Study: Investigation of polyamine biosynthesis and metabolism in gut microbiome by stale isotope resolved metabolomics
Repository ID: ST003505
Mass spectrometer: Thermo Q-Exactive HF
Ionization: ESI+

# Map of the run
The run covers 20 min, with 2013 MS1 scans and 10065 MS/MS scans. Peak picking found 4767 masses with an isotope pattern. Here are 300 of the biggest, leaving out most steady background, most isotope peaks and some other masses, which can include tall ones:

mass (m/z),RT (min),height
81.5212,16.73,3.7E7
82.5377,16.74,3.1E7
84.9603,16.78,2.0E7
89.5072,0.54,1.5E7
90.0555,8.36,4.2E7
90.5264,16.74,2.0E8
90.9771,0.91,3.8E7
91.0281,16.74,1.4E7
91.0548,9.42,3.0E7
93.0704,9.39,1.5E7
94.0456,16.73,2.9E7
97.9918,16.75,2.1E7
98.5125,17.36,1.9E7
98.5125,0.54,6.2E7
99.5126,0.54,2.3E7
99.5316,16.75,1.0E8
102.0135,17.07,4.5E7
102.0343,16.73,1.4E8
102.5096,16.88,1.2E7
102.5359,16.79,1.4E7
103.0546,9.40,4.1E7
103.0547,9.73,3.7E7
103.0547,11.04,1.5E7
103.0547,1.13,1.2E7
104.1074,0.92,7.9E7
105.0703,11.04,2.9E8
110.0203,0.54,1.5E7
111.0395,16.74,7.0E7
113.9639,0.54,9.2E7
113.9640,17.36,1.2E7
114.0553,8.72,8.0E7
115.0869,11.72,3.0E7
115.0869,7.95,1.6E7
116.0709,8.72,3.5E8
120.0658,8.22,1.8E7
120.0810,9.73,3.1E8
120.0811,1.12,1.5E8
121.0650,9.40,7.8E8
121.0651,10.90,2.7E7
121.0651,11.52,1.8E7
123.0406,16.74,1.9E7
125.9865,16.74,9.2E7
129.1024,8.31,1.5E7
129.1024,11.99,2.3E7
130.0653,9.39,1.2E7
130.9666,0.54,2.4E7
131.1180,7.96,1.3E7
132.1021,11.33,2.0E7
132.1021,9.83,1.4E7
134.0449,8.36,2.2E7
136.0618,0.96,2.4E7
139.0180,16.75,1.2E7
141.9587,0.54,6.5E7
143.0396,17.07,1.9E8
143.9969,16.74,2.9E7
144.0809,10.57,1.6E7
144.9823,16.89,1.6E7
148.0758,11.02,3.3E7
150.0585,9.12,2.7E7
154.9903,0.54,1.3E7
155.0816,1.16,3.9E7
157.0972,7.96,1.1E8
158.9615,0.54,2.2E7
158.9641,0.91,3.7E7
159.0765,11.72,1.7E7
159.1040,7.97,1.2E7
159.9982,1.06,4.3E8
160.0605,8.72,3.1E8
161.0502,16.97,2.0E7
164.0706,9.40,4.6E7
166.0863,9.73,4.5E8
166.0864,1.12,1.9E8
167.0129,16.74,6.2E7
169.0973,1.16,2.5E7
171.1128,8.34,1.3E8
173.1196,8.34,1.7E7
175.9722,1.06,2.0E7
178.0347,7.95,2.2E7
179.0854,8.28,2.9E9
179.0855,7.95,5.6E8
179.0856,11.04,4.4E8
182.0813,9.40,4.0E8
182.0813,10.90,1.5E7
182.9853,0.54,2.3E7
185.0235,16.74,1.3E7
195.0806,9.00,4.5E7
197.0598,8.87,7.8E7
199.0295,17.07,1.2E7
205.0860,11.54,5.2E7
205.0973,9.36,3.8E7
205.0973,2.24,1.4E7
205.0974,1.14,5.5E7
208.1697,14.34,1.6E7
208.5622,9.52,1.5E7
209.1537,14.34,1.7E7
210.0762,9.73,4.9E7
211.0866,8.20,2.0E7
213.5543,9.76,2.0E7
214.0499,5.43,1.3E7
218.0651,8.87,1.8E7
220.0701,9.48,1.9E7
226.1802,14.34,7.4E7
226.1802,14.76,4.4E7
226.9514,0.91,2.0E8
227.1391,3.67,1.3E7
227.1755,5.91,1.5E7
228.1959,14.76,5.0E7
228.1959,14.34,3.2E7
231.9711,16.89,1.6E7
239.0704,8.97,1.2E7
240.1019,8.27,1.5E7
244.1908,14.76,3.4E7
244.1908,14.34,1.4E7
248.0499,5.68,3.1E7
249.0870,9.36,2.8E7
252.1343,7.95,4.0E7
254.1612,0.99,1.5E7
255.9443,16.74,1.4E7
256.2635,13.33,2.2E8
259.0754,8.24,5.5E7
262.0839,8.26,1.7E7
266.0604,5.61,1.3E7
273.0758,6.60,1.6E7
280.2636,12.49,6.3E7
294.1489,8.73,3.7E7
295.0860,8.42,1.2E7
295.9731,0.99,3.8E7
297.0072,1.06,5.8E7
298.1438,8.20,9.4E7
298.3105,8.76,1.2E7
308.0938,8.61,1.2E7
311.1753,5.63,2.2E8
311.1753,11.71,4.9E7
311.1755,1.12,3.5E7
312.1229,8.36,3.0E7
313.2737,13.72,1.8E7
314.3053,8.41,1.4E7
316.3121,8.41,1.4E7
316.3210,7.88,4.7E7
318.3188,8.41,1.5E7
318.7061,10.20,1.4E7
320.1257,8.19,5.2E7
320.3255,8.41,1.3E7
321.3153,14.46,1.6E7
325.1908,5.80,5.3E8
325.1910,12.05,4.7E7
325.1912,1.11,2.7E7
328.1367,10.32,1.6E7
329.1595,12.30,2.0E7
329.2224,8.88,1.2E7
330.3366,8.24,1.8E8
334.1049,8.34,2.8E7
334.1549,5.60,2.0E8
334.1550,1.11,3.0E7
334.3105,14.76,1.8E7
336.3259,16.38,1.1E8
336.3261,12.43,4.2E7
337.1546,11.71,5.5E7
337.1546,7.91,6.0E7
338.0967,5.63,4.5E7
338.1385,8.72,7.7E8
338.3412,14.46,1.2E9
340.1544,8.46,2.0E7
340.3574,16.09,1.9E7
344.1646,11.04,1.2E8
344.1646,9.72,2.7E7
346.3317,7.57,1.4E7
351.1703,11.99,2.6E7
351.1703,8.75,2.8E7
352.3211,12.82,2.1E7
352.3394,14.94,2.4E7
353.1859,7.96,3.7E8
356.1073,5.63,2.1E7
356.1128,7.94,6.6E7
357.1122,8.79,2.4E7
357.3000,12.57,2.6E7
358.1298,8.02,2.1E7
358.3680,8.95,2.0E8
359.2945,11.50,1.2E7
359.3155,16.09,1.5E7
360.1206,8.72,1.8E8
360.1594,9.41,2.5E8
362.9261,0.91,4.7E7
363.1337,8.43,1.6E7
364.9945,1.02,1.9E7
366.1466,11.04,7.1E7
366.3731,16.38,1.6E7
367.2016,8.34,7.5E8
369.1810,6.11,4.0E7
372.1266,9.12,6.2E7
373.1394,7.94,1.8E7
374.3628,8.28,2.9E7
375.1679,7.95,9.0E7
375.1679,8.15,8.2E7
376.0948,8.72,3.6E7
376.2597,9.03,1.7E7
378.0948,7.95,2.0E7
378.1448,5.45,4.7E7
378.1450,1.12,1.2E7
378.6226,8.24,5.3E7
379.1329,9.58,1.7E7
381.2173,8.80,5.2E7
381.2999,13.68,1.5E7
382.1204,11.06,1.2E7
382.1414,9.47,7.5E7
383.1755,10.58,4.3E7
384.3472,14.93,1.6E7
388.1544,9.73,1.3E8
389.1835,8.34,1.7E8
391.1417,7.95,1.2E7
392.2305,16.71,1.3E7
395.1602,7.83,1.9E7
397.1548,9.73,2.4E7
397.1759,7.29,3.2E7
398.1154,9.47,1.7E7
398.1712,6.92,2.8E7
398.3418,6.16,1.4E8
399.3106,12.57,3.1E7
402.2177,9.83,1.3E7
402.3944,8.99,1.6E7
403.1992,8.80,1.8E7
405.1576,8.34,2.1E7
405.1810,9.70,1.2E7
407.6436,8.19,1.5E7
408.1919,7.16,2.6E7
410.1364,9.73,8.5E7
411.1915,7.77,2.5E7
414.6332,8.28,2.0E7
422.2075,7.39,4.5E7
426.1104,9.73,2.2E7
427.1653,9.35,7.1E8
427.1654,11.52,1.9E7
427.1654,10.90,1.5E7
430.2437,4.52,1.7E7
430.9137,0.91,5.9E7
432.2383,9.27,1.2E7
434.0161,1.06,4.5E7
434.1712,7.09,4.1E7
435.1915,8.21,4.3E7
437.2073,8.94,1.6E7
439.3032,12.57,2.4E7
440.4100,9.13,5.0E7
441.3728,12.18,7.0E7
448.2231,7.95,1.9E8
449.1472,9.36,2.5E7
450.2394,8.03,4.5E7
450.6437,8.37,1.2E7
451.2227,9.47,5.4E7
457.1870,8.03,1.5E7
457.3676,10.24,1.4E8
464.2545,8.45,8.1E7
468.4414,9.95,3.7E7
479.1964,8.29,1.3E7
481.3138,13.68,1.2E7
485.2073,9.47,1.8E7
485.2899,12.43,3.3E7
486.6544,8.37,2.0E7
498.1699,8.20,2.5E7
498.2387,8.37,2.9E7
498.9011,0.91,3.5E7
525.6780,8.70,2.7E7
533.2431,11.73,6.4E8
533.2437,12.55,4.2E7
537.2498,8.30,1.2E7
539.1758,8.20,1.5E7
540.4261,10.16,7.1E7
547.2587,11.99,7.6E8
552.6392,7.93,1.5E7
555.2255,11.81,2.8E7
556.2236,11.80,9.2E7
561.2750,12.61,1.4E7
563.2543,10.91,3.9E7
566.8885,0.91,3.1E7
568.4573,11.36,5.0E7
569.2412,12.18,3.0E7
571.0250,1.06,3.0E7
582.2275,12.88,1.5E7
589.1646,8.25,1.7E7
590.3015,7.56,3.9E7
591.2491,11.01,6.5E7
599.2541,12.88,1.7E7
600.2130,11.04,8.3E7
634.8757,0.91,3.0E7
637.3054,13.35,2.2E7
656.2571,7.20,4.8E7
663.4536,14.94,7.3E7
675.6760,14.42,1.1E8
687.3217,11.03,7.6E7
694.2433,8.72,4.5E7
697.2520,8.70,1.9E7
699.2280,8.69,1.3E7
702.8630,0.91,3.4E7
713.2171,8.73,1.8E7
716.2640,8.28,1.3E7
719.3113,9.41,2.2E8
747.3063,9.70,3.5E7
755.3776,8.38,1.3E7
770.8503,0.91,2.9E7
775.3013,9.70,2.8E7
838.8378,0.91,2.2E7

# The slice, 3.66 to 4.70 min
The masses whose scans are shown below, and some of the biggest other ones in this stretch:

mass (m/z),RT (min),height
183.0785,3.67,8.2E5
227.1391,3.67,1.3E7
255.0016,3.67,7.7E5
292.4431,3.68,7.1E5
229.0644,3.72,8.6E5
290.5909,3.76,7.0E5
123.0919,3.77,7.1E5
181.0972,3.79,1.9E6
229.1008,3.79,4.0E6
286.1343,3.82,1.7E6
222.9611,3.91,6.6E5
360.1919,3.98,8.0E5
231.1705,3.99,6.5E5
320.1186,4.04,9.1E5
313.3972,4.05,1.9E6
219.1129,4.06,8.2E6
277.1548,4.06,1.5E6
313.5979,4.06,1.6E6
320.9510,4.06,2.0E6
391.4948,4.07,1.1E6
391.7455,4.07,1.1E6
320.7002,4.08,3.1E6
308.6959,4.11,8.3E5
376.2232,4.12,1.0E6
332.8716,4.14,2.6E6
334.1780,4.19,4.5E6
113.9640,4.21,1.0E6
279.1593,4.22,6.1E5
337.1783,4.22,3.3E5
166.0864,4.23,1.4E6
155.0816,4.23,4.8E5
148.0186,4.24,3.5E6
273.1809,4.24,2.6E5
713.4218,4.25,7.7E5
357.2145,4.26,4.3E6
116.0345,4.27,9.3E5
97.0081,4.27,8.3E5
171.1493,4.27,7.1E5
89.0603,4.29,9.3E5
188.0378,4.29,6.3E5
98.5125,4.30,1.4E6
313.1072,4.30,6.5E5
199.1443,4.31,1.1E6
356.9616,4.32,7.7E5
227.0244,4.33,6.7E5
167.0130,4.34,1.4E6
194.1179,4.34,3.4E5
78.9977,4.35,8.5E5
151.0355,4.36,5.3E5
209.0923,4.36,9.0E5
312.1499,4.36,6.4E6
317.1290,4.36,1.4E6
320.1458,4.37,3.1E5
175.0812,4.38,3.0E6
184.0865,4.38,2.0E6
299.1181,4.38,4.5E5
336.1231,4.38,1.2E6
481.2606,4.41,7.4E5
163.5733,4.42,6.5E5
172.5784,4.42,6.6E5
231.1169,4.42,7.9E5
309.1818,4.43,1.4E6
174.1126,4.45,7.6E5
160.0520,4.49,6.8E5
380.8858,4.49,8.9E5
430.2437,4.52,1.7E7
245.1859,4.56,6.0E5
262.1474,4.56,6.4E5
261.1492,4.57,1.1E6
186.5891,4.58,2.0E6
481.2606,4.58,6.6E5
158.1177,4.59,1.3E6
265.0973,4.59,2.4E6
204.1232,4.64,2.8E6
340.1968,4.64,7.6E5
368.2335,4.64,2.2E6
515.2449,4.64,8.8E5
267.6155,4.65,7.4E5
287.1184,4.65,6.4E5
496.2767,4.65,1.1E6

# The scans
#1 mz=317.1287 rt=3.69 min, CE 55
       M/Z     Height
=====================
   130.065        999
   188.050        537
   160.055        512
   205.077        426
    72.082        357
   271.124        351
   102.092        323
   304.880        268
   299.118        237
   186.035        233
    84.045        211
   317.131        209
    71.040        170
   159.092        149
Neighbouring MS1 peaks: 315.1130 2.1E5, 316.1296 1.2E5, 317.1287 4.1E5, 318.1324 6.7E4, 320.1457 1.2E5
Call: Ion formula probably C20H17N2O2+. This ion alone may not settle the call.

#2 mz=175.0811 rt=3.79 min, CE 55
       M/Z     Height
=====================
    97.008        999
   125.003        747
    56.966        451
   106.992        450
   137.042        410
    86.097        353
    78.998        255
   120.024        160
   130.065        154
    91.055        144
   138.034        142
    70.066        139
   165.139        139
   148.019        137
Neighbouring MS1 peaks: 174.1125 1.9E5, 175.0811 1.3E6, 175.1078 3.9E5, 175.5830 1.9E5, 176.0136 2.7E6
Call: No confident formula. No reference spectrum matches.

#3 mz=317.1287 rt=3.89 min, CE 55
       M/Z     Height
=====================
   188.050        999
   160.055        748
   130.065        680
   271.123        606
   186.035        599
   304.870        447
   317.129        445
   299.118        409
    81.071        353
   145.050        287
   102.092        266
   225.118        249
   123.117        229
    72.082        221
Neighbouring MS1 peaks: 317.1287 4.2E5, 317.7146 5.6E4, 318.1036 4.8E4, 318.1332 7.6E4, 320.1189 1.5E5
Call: The ion is C20H17N2O2+. This ion alone may not settle the call. (p = 0.95).
Peak formulas, by exact mass: 317.129 C20H17N2O2+ (precursor); 299.118 C20H15N2O+ loss of H2O; 271.123 C19H15N2+ loss of CH2O2; 130.065 C9H8N+; 81.071 C6H9+

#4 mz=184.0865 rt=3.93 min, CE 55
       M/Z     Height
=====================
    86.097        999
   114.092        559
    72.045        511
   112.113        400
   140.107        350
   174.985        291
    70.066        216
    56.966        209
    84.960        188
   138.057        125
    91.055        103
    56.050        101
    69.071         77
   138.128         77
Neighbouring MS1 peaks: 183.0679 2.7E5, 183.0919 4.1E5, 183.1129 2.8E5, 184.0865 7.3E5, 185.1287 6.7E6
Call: Small ions: 114.092 C6H12NO+, 91.055 C7H7+. No confident formula. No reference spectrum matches.

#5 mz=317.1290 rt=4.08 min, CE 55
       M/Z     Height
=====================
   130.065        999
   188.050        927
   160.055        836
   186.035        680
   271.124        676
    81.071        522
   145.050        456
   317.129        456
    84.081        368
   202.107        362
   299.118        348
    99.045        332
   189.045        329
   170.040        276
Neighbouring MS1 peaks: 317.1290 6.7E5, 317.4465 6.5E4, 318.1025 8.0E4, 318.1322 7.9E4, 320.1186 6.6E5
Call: Ion formula probably C20H17N2O2+. This ion alone may not settle the call. (p = 0.62).
Peak formulas, by exact mass: 317.129 C20H17N2O2+ (precursor); 299.118 C20H15N2O+ loss of H2O; 271.124 C19H15N2+ loss of CH2O2; 130.065 C9H8N+; 99.045 C5H7O2+; 81.071 C6H9+

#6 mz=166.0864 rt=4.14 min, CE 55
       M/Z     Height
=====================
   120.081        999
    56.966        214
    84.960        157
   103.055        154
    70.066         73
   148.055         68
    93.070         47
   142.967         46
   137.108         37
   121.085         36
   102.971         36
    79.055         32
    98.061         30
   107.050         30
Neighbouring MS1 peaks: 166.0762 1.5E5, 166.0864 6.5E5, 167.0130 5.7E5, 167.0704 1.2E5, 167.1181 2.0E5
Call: The ion is C9H12NO2+. (p = 1.00).
Ranked candidates: Cinnamic acid, O=C(O)C=Cc1ccccc1 as [M+NH4]+, p=0.26; Phenylalanine, NC(Cc1ccccc1)C(=O)O as [M+H]+, p=0.09; other, p=0.65
Peak formulas, by exact mass: 120.081 C8H10N+ loss of CH2O2; 103.055 C8H7+ loss of CH5NO2; 93.070 C7H9+ loss of C2H3NO2; 70.066 C4H8N+ loss of C5H4O2

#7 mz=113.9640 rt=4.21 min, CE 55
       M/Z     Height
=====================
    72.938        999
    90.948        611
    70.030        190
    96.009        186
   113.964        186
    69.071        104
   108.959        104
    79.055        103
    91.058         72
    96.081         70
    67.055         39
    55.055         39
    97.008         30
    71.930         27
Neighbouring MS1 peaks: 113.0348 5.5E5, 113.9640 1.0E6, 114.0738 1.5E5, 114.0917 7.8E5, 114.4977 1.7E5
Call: Probably not a sample metabolite as such: iron adduct ion, FeC2H4NO+. (p = 0.97) The spectrum may be mixed.

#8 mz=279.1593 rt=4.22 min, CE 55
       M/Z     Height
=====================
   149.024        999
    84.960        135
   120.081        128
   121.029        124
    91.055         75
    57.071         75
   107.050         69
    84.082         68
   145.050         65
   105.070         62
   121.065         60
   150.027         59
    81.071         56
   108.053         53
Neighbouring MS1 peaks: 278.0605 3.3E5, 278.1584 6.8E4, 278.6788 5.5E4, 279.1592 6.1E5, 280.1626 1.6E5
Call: Ranked ion formulas (unconfirmed): C16H23O4+ 0.66. If right, neutral C16H22O4, [M+H]+. Under C16H23O4+: assigned product ions: 149.024 C8H5O3+, 145.050 C6H9O4+, 121.065 C8H9O+, 121.029 C7H5O2+, 107.050 C7H7O+, 105.070 C8H9+, 91.055 C7H7+, 81.071 C6H9+, 57.071 C4H9+. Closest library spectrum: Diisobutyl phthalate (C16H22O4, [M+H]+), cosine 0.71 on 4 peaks; too weak to name it.

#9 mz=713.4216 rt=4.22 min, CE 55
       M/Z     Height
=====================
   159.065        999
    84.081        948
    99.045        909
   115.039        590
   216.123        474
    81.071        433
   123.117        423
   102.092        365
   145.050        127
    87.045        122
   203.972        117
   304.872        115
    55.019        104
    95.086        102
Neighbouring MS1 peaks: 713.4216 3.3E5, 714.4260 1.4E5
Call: Small ions: 123.117 C9H15+, 115.039 C5H7O3+, 102.092 C5H12NO+, 99.045 C5H7O2+, 95.086 C7H11+, 87.045 C4H7O2+, 84.081 C5H10N+, 81.071 C6H9+. Possible markers: 84.081 (lysine or pipecolate immonium). Ranked ion formulas (unconfirmed): C36H61N2O12+ 0.37. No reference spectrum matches.

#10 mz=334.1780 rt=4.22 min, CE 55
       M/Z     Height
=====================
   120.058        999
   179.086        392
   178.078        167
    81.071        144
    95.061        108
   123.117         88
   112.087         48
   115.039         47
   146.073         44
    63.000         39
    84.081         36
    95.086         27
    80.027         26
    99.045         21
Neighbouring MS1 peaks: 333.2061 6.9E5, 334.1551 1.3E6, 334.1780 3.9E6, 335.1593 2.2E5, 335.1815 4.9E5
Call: Ranked ion formulas (unconfirmed): C15H29NO5P+ 0.54; C16H29ClNO4+ 0.22. If right, neutral C15H28NO5P, [M+H]+. Under C15H29NO5P+: assigned product ions: 179.086 C14H11+, 123.117 C9H15+, 81.071 C6H9+. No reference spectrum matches.

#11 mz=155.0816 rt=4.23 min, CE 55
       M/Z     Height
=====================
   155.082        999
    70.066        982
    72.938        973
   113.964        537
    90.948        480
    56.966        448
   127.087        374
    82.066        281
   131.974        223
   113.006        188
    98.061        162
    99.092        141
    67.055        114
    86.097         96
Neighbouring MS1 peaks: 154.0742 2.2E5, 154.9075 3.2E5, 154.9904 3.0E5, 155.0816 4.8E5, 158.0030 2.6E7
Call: Likely Cyclo-prolylglycine, O=C1NCC(=O)N2CCCC12 or a close isomer (C7H10N2O2, [M+H]+). The spectrum may be mixed.

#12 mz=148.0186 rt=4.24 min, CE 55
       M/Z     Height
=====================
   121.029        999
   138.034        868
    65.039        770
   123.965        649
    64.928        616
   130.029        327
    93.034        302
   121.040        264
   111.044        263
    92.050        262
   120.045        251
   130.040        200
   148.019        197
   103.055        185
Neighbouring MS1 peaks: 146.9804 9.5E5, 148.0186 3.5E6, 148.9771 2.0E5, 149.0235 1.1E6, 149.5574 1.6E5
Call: No confident formula. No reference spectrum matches.

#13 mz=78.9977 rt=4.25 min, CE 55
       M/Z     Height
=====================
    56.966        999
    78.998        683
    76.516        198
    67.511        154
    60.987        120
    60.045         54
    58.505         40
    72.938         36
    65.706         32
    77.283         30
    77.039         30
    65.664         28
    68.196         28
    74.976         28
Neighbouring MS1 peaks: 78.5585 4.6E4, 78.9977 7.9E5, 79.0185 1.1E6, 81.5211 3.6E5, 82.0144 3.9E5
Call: Likely inorganic or metal-containing ion. A better scan would help confirm this. (p = 0.78) The spectrum may be mixed.

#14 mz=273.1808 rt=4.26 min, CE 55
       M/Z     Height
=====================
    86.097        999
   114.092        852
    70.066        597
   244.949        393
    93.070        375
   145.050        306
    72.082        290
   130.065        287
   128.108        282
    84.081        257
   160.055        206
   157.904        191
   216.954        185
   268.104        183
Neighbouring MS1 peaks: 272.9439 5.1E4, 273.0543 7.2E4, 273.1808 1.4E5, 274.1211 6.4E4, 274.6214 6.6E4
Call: Ion formula probably C13H25N2O4+. The call may need more than this one scan. (p = 0.79).
Peak formulas, by exact mass: 145.050 C6H9O4+; 130.065 C9H8N+; 128.108 C7H14NO+; 114.092 C6H12NO+; 93.070 C7H9+; 86.097 C5H12N+; 84.081 C5H10N+; 72.082 C4H10N+; 70.066 C4H8N+

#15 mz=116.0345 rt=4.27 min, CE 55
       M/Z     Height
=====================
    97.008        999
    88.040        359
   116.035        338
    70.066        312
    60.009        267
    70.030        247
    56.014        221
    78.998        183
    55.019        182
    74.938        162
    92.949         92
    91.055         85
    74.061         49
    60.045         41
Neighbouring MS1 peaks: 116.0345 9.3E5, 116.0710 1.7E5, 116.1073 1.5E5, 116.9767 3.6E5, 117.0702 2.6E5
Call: Likely formula C4H5NO3 ([M+H]+, ion C4H6NO3+).

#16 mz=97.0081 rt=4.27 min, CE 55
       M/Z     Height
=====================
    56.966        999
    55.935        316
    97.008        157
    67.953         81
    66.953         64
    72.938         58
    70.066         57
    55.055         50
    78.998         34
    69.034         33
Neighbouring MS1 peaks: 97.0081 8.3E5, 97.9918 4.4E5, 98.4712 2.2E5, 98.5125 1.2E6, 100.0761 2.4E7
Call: Likely inorganic or metal-containing ion. (p = 0.80)

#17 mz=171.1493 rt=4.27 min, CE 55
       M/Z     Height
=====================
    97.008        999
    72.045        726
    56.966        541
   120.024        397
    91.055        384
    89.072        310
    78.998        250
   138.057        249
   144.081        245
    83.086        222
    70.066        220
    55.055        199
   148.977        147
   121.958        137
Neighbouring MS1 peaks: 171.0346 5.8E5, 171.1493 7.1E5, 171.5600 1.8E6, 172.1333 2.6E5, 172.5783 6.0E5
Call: Ion formula probably C9H19N2O+. Much of the strong signal is not assigned to this ion. The spectrum may be mixed.

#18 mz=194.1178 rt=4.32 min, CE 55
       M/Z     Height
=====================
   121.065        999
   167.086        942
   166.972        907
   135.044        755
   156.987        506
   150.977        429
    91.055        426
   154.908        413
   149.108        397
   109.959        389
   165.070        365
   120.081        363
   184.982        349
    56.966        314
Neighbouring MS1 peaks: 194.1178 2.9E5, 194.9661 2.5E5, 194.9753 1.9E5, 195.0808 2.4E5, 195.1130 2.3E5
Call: Ion formula probably C11H16NO2+. The call may need more than this one scan. Much of the strong signal is not assigned to this ion.

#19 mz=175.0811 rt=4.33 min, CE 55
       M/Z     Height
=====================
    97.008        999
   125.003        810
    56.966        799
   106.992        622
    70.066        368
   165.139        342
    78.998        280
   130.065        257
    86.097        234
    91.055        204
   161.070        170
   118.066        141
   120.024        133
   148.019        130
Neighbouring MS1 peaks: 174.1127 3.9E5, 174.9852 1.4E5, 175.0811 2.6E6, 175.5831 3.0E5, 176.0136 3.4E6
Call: No confident formula. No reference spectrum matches.

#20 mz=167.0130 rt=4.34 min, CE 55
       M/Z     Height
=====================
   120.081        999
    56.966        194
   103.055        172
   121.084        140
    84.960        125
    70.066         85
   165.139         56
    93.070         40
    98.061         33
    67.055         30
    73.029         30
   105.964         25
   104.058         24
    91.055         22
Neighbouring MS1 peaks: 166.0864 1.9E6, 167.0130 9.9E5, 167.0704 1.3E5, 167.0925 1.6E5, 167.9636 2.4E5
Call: No confident formula. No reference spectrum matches.

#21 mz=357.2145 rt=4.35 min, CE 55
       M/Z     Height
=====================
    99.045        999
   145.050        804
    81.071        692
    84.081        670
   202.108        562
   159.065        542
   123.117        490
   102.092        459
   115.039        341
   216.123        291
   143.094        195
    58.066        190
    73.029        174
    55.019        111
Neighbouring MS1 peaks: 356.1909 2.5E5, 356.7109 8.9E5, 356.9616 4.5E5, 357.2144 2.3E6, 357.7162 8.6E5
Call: Small ions: 123.117 C9H15+, 115.039 C5H7O3+, 102.092 C5H12NO+, 99.045 C5H7O2+, 84.081 C5H10N+, 81.071 C6H9+, 73.029 C3H5O2+. Possible markers: 84.081 (lysine or pipecolate immonium). No confident formula. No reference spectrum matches. The spectrum may be mixed.

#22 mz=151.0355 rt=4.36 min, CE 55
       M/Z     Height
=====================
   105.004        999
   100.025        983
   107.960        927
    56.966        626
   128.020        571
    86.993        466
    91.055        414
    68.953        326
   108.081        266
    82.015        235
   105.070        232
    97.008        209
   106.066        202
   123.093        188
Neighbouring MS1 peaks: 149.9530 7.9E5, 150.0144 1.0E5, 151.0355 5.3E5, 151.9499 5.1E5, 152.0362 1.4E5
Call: No confident formula. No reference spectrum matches.

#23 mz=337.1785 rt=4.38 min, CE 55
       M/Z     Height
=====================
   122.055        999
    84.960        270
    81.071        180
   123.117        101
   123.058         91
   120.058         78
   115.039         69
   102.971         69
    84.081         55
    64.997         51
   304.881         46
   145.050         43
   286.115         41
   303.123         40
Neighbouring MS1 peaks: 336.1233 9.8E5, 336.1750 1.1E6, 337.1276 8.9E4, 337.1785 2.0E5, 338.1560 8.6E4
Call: Small ions: 123.117 C9H15+, 115.039 C5H7O3+, 84.081 C5H10N+, 81.071 C6H9+. No confident formula. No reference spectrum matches.

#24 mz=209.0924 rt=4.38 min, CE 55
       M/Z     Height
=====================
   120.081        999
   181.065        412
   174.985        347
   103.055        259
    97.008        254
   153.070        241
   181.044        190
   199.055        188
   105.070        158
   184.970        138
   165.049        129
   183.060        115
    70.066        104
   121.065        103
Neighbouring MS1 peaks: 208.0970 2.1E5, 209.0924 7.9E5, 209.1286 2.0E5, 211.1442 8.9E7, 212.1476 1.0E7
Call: Ion formula probably C10H13N2O3+. Much of the strong signal is not assigned to this ion. The spectrum may be mixed.

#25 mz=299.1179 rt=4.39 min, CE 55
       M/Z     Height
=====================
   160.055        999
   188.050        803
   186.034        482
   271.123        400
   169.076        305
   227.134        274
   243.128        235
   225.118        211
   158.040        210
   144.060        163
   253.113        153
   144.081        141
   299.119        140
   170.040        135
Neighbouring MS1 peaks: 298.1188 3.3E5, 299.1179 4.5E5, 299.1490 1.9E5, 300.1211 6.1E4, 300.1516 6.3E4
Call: This mass peaks at the same time as that of scan 1, whose fragments include this mass, so it may be a piece formed before the scan. From this scan alone: Losses from the precursor: CO to 271.123, CH2O2 to 253.113, C2H2O3 to 225.118. Small ions: 144.081 C10H10N+. No confident formula. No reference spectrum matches.

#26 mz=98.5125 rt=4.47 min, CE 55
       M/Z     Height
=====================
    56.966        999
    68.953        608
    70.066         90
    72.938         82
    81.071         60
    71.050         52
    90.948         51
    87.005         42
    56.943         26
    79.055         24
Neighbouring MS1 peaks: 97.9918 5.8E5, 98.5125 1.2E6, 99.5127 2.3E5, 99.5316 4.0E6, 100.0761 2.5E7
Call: No confident formula. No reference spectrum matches. The spectrum may be mixed.

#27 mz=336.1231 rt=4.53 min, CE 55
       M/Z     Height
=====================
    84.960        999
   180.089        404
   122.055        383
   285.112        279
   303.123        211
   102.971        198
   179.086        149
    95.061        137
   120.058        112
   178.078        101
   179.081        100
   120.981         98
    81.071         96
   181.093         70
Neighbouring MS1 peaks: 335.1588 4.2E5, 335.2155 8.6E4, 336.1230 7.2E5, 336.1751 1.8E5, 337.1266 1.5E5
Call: Small ions: 95.061 C5H7N2+, 81.071 C6H9+. No confident formula. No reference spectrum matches.

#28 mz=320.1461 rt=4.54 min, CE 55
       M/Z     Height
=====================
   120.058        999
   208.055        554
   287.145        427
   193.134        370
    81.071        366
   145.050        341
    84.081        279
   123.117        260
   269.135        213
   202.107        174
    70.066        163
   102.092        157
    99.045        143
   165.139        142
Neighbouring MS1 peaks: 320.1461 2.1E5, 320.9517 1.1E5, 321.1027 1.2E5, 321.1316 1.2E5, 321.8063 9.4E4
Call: Small ions: 123.117 C9H15+, 102.092 C5H12NO+, 99.045 C5H7O2+, 84.081 C5H10N+, 81.071 C6H9+, 70.066 C4H8N+. Possible markers: 84.081 (lysine or pipecolate immonium), 70.066 (proline immonium). No confident formula. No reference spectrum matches.

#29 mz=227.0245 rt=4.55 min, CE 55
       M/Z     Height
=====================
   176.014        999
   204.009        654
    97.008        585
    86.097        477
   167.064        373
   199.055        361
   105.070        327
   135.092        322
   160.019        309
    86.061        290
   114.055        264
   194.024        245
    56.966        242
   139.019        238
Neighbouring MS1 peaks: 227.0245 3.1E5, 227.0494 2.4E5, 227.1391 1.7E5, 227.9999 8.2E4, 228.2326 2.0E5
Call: No confident formula. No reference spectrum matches. The spectrum may be mixed.

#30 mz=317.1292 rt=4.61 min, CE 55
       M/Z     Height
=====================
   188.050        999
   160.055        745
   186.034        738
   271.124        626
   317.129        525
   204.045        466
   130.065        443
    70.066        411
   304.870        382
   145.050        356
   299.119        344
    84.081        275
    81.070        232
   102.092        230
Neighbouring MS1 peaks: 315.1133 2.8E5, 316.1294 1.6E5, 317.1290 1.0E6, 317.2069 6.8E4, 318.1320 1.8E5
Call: Losses from the precursor: H2O to 299.119, CH2O2 to 271.124. Small ions: 130.065 C9H8N+, 102.092 C5H12NO+, 84.081 C5H10N+, 81.070 C6H9+, 70.066 C4H8N+. Possible markers: 130.065 (indole methylene), 84.081 (lysine or pipecolate immonium), 70.066 (proline immonium). No confident formula. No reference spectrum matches.

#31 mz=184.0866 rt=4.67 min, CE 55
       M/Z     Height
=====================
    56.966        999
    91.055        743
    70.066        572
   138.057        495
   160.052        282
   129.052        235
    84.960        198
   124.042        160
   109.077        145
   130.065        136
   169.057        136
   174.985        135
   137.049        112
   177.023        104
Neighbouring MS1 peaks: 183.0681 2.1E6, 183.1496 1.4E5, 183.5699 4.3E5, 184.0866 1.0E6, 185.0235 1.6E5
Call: Small ions: 130.065 C9H8N+, 109.077 C6H9N2+, 91.055 C7H7+. Possible markers: 91.055 (benzyl or tropylium). No confident formula. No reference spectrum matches.

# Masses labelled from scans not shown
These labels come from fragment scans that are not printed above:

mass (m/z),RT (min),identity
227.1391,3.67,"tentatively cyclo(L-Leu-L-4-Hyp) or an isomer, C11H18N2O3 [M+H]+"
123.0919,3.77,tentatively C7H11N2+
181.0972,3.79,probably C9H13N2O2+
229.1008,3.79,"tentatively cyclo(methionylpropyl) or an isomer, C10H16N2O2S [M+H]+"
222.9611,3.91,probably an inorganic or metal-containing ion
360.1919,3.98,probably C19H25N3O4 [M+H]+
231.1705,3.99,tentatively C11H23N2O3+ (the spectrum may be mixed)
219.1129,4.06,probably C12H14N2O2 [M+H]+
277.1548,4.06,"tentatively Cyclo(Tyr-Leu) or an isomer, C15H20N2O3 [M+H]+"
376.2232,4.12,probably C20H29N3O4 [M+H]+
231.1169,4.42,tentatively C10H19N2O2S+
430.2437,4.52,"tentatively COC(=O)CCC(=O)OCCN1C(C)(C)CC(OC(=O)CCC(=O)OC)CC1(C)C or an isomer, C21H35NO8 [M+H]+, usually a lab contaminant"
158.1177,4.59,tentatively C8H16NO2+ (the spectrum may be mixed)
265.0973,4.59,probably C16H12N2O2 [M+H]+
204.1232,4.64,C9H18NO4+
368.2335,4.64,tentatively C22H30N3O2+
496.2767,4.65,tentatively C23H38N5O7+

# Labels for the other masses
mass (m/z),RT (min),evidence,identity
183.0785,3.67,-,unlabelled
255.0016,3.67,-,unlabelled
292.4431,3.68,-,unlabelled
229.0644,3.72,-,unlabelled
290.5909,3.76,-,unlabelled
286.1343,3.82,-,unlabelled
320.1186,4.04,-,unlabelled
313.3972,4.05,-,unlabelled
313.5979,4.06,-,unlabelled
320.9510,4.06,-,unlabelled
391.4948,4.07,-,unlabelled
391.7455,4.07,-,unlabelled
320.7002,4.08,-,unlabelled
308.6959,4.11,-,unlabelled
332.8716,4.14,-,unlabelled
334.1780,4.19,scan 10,unlabelled
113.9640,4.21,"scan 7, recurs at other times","probably an iron adduct ion (perhaps background, or a peak's tail)"
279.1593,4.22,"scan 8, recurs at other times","unlabelled (perhaps background, or a peak's tail)"
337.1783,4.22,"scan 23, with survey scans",probably an isotope peak of 334.1780
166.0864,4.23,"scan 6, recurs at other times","C9H12NO2+ (perhaps background, or a peak's tail)"
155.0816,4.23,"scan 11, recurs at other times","likely Cyclo-prolylglycine or an isomer, C7H10N2O2 [M+H]+ (the spectrum may be mixed) (perhaps background, or a peak's tail)"
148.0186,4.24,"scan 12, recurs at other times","unlabelled (perhaps background, or a peak's tail)"
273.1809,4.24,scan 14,tentatively C13H25N2O4+
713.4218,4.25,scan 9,unlabelled
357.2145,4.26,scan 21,unlabelled
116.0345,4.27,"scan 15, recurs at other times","probably C4H5NO3 [M+H]+ (perhaps background, or a peak's tail)"
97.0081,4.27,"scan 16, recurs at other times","probably an inorganic or metal-containing ion (perhaps background, or a peak's tail)"
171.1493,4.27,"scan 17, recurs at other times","tentatively C9H19N2O+ (the spectrum may be mixed) (perhaps background, or a peak's tail)"
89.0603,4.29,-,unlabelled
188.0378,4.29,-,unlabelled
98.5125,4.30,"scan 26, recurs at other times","unlabelled (perhaps background, or a peak's tail)"
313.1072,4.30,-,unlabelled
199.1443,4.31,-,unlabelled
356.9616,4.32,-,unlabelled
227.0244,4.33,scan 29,unlabelled
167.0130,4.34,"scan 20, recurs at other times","unlabelled (perhaps background, or a peak's tail)"
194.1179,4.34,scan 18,tentatively C11H16NO2+ (the spectrum may be mixed)
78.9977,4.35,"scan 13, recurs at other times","probably an inorganic or metal-containing ion (perhaps background, or a peak's tail)"
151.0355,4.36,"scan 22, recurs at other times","unlabelled (perhaps background, or a peak's tail)"
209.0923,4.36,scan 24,tentatively C10H13N2O3+ (the spectrum may be mixed)
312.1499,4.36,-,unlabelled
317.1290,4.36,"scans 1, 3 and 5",tentatively C20H17N2O2+
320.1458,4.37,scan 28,unlabelled
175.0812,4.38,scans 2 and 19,unlabelled
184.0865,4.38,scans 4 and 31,unlabelled
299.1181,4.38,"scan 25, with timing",probably an in-source fragment of the molecule that gives 317.1290 (tentatively C20H17N2O2+)
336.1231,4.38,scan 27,unlabelled
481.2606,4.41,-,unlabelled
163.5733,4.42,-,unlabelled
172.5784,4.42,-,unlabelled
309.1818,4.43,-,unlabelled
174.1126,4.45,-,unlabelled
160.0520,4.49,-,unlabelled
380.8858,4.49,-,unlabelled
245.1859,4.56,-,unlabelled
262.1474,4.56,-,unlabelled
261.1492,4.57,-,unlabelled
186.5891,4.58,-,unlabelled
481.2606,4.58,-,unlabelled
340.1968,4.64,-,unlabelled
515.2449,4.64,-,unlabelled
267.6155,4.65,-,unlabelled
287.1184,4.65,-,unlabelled